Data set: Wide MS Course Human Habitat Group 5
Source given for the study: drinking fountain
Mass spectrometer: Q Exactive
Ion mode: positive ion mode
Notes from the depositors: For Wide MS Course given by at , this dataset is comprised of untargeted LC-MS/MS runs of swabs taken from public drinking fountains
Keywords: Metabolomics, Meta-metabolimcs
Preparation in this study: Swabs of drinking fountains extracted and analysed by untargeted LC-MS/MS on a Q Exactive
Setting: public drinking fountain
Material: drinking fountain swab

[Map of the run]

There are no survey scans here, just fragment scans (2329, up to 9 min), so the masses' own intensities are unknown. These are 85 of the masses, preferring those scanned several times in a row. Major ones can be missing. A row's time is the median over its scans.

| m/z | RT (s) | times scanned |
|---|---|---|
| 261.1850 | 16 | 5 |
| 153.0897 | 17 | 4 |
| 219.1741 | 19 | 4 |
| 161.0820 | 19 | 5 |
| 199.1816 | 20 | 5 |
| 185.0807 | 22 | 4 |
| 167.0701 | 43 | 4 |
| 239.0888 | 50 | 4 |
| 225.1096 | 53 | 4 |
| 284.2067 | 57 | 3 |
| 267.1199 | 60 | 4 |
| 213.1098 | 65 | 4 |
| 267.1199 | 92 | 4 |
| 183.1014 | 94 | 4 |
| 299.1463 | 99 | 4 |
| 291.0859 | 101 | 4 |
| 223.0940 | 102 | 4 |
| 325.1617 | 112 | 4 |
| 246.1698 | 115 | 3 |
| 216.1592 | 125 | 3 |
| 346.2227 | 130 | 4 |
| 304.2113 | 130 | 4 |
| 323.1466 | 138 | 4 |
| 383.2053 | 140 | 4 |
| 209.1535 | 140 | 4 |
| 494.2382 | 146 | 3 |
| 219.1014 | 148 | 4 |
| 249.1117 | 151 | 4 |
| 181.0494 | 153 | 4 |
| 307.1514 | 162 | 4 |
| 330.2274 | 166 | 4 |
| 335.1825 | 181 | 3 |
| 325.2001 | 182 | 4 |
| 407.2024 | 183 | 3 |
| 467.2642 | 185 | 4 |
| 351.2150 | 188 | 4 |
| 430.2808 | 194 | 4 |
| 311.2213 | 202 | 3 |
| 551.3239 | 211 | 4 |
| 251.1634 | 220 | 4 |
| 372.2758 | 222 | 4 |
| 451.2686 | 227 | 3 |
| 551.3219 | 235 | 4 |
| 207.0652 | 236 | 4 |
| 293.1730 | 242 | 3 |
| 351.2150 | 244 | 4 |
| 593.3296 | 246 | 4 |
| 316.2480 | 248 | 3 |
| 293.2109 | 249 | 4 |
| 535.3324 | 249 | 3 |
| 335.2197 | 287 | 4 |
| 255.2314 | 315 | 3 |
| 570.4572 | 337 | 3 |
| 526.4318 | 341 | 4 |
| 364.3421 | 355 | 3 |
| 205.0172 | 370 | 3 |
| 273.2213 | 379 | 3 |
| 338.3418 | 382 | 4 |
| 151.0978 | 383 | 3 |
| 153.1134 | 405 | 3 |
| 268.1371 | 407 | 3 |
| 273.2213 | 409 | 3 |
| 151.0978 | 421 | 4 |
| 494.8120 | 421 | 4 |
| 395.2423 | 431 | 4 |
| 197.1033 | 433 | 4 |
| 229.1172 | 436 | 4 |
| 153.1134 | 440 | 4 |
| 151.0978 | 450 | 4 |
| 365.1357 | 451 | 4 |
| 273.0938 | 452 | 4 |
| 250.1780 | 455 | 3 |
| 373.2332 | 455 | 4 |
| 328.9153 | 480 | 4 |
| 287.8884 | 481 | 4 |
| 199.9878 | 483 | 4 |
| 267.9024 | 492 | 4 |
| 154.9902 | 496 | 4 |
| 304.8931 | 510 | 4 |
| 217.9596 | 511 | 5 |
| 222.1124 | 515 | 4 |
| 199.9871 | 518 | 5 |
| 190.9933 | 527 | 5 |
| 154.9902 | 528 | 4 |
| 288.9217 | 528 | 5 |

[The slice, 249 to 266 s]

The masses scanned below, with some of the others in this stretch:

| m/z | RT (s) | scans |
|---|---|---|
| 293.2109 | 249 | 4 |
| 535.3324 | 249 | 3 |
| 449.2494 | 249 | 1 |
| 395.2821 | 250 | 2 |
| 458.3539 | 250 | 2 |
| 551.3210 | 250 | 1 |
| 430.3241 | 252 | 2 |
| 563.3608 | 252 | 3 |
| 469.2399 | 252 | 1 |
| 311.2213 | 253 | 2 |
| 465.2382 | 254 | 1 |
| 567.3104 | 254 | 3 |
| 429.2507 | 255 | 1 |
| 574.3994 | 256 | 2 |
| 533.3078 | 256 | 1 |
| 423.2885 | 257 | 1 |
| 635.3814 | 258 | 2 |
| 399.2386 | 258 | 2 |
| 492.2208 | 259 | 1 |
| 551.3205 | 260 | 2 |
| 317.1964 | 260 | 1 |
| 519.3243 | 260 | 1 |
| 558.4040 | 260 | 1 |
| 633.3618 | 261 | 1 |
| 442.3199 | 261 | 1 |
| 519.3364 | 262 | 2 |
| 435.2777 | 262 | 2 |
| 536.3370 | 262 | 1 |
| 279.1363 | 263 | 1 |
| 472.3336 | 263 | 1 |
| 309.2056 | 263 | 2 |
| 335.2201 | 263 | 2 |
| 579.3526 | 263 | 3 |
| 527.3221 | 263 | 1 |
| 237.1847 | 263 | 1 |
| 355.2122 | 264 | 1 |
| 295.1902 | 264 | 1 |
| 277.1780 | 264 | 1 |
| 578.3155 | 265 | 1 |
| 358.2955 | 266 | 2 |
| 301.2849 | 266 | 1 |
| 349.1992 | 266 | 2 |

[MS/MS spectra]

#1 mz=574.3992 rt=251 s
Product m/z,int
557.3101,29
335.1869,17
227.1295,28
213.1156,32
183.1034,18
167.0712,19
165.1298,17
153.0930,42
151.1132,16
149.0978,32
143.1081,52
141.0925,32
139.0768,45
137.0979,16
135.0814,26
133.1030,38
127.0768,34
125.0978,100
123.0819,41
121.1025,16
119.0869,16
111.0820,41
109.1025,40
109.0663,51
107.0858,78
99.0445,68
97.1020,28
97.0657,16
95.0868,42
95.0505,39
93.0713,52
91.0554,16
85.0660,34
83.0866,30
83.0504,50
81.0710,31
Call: Small ions: 167.0712 C9H11O3+, 107.0858 C8H11+, 99.0445 C5H7O2+.

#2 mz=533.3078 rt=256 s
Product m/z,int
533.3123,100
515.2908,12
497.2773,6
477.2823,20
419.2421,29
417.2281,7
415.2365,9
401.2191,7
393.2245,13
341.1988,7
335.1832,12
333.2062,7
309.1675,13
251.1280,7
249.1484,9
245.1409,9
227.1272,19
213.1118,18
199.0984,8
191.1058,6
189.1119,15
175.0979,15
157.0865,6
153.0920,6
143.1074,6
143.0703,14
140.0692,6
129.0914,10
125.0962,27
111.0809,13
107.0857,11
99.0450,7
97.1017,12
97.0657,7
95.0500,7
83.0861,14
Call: Small ions: 157.0865 C8H13O3+, 143.1074 C8H15O2+, 143.0703 C7H11O3+, 129.0914 C7H13O2+, 111.0809 C7H11O+, 107.0857 C8H11+, 97.1017 C7H13+, 83.0861 C6H11+.

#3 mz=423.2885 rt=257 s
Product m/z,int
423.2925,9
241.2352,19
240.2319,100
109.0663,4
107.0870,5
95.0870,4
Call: Tentatively CCCCCCCCCCCC(=O)NCCC[N+](C)(C)CC(O)CS(=O)(=O)[O-] or a related isomer (C20H42N2O5S, [M+H]+). Another ion of the same compound would help confirm this. Confidence 0.62.
Annotated peaks:
  423.2925 precursor
  240.2319 C15H30NO+

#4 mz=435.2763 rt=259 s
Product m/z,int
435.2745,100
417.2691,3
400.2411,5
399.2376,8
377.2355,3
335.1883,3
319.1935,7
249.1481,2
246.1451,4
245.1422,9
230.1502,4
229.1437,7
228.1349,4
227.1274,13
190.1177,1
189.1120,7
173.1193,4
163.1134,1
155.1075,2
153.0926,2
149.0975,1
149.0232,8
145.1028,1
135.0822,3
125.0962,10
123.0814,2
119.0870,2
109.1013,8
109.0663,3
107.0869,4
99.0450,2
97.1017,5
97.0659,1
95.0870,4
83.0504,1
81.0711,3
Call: Best ion formula, uncertain: C21H40NO8+. What was isolated is the M+1 isotope of that ion. Confidence 0.67.

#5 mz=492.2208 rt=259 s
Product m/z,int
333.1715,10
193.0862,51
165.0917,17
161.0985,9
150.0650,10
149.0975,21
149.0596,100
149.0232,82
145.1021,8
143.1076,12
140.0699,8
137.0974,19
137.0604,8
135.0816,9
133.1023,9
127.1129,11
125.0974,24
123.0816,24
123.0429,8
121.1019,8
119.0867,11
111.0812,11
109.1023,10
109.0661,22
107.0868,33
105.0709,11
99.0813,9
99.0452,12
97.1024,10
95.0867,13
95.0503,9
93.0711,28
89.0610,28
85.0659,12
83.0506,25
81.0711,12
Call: Small ions: 165.0917 C10H13O2+, 137.0604 C8H9O2+, 121.1019 C9H13+, 111.0812 C7H11O+.

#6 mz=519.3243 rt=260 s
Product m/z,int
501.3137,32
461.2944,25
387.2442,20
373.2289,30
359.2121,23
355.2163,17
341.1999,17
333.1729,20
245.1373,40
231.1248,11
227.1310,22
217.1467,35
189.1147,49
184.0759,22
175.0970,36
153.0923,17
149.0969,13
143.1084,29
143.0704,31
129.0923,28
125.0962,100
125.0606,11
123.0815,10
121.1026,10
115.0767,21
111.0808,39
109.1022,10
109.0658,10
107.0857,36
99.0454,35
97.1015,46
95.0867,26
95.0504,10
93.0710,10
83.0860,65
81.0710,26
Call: Neutral losses: H2O to 501.3137. Candidate ion formulas, none certain: C29H47N2O4S+, score 0.51. If C29H47N2O4S+: assigned product ions: 501.3137 C29H45N2O3S+, 387.2442 C26H31N2O+, 184.0759 C12H10NO+, 175.0970 C8H15O4+, 149.0969 C10H13O+, 143.0704 C7H11O3+, 125.0606 C7H9O2+, 111.0808 C7H11O+, 109.1022 C8H13+, 109.0658 C7H9O+, 107.0857 C8H11+, 97.1015 C7H13+, 93.0710 C7H9+, 83.0860 C6H11+.

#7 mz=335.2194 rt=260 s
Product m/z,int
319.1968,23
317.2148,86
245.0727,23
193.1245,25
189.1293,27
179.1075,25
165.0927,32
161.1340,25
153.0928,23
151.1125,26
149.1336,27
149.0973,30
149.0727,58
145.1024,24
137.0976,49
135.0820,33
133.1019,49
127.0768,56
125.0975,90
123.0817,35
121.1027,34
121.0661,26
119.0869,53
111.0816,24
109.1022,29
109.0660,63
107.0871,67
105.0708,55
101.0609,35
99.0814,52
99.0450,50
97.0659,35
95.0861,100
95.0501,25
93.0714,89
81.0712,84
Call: Small ions: 151.1125 C10H15O+, 133.1019 C10H13+, 95.0861 C7H11+.

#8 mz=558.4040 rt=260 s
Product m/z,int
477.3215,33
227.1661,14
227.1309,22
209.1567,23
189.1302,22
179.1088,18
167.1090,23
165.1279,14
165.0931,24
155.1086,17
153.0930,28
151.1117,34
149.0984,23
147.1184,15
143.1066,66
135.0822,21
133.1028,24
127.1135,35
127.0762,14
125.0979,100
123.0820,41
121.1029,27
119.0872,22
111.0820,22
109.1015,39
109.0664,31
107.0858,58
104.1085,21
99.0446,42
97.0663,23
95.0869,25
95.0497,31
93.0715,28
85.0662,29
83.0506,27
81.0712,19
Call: Small ions: 165.1279 C11H17O+, 151.1117 C10H15O+, 143.1066 C8H15O2+, 127.0762 C7H11O2+, 109.1015 C8H13+, 107.0858 C8H11+, 99.0446 C5H7O2+, 95.0497 C6H7O+.

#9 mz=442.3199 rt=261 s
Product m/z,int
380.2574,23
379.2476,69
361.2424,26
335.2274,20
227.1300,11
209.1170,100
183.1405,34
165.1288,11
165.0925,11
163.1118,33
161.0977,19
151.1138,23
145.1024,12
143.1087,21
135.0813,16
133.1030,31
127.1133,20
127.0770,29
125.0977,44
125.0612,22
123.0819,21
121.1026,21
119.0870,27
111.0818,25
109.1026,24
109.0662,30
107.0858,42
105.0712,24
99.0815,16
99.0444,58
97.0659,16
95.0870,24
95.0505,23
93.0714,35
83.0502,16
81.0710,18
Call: Small ions: 163.1118 C11H15O+, 135.0813 C9H11O+, 107.0858 C8H11+, 99.0444 C5H7O2+.

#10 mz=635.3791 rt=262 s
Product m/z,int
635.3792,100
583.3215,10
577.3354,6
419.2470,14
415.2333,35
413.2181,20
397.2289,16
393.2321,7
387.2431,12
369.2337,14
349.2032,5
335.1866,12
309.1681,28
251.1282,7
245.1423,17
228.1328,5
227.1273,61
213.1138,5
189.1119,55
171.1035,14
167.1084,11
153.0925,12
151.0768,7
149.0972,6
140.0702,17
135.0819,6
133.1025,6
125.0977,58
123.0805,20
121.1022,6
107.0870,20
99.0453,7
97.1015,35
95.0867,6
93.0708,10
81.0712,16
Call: Small ions: 97.1015 C7H13+.

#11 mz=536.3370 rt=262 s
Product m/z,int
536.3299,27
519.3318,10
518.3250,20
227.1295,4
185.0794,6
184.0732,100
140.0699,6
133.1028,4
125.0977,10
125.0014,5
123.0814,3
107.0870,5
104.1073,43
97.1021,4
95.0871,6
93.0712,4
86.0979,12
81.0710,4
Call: Tentatively the lipid LPC 18:2;O (C26H50NO8P, [M+H]+). Confidence 0.80.
Annotated peaks:
  536.3299 precursor
  518.3250 C26H49NO7P+ (H2O lost)
  184.0732 C5H15NO4P+
  140.0699 C7H10NO2+
  104.1073 C5H14NO+

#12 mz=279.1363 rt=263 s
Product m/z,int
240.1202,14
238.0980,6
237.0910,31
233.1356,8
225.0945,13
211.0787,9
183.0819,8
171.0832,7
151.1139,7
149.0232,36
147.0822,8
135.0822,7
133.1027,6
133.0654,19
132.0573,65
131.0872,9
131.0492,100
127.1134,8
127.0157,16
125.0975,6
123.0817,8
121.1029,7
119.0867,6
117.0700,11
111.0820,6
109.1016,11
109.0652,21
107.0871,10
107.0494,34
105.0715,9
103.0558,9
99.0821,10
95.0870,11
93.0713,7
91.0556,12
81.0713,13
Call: Neutral losses: C3H6 to 237.0910. Small ions: 117.0700 C9H9+, 109.1016 C8H13+, 109.0652 C7H9O+, 107.0494 C7H7O+.

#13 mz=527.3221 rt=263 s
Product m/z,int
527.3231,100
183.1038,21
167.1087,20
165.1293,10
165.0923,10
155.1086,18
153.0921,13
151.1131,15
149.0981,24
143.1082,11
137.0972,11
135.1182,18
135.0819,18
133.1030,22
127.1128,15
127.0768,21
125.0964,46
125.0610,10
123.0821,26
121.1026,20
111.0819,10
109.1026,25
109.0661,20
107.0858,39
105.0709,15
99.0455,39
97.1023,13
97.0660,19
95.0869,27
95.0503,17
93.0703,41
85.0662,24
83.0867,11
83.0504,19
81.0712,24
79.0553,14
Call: Small ions: 107.0858 C8H11+, 93.0703 C7H9+.

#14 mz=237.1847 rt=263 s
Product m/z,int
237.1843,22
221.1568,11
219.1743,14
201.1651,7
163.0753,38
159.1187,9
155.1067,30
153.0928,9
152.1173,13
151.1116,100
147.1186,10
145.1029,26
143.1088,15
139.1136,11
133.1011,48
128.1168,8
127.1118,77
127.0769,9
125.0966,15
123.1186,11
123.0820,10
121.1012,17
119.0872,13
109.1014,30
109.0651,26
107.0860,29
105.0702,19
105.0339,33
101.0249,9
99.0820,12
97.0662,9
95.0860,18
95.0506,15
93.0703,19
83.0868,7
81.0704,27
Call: The ion is C15H25O2+. Confidence 1.00.
Annotated peaks:
  237.1843 precursor
  219.1743 C15H23O+ (H2O lost)
  155.1067 C9H15O2+ (C6H10 lost)
  151.1116 C10H15O+ (C5H10O lost)
  133.1011 C10H13+
  127.1118 C8H15O+
  121.1012 C9H13+
  109.1014 C8H13+
  109.0651 C7H9O+
  107.0860 C8H11+
  105.0702 C8H9+
  105.0339 C7H5O+
  95.0860 C7H11+
  93.0703 C7H9+
  81.0704 C6H9+

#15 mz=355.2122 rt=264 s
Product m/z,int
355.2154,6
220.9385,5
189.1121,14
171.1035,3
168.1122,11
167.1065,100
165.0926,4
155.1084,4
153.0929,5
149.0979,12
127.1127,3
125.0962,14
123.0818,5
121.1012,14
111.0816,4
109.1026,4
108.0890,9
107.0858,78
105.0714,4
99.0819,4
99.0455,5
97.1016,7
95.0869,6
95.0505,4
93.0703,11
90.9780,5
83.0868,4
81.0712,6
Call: C19H31O6+; most likely C19H30O6 as [M+H]+. No structure assigned. Confidence 0.87.
Annotated peaks:
  355.2154 precursor
  189.1121 C9H17O4+
  167.1065 C10H15O2+
  121.1012 C9H13+
  107.0858 C8H11+
  97.1016 C7H13+
  93.0703 C7H9+

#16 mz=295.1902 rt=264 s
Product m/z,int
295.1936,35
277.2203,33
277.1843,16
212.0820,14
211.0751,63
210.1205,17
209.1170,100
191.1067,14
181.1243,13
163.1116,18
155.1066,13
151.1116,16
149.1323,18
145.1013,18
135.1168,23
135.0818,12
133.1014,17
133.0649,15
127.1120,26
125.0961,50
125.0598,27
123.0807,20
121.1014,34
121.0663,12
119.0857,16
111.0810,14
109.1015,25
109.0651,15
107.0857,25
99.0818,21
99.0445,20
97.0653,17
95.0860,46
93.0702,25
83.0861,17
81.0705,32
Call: C17H27O4+; most likely C17H26O4 as [M+H]+. No structure assigned. Confidence 0.80.
Annotated peaks:
  295.1936 precursor
  209.1170 C12H17O3+ (C5H10O lost)
  191.1067 C12H15O2+
  163.1116 C11H15O+
  155.1066 C9H15O2+
  151.1116 C10H15O+
  149.1323 C11H17+
  145.1013 C11H13+
  135.1168 C10H15+
  133.1014 C10H13+
  133.0649 C9H9O+
  127.1120 C8H15O+
  125.0598 C7H9O2+
  121.1014 C9H13+
  119.0857 C9H11+
  111.0810 C7H11O+
  109.1015 C8H13+
  109.0651 C7H9O+
  107.0857 C8H11+
  99.0445 C5H7O2+
  97.0653 C6H9O+
  95.0860 C7H11+
  93.0702 C7H9+
  83.0861 C6H11+
  81.0705 C6H9+

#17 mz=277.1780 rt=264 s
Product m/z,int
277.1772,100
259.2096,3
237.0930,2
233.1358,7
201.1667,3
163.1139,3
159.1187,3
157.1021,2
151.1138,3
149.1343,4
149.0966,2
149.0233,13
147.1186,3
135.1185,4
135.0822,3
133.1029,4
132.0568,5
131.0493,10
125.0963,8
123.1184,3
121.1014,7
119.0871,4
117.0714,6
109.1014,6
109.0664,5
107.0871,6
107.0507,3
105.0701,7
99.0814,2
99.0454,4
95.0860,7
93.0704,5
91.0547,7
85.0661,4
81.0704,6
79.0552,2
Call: Small ions: 121.1014 C9H13+, 109.1014 C8H13+, 95.0860 C7H11+, 93.0704 C7H9+, 81.0704 C6H9+.

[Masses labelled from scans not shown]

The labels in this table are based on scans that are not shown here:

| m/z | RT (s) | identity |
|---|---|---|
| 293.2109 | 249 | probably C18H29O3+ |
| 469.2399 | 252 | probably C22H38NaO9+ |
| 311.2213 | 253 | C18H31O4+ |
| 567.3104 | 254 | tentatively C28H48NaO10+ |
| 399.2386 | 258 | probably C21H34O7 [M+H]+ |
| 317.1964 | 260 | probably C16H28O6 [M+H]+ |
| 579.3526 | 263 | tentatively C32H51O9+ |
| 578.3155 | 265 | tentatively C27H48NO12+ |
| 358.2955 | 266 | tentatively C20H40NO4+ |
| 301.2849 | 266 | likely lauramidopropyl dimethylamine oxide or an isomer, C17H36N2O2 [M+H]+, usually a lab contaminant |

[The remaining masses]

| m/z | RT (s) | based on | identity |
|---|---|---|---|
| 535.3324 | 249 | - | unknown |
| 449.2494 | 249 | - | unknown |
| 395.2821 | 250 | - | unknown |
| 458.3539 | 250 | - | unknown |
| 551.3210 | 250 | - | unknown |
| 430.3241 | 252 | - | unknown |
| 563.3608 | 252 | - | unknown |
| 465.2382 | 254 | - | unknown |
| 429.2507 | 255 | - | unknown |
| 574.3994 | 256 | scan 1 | unknown |
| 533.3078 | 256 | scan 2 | unknown |
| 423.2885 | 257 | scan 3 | tentatively CCCCCCCCCCCC(=O)NCCC[N+](C)(C)CC(O)CS(=O)(=O)[O-] or an isomer, C20H42N2O5S [M+H]+, usually a lab contaminant |
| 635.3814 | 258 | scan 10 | unknown |
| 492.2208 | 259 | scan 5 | unknown |
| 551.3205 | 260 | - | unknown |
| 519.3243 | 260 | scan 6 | unknown |
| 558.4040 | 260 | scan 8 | unknown |
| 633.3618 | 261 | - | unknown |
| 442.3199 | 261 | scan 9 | unknown |
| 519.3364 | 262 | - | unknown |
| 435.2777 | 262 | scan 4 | perhaps an isotope peak of C21H40NO8+ |
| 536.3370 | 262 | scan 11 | tentatively LPC 18:2;O, C26H50NO8P [M+H]+ |
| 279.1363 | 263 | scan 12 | unknown |
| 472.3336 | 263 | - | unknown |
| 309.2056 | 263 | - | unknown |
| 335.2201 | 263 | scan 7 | unknown |
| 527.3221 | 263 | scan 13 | unknown |
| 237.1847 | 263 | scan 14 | C15H25O2+ |
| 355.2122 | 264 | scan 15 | probably C19H30O6 [M+H]+ |
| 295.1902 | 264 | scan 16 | probably C17H26O4 [M+H]+ |
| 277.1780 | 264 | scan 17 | unknown |
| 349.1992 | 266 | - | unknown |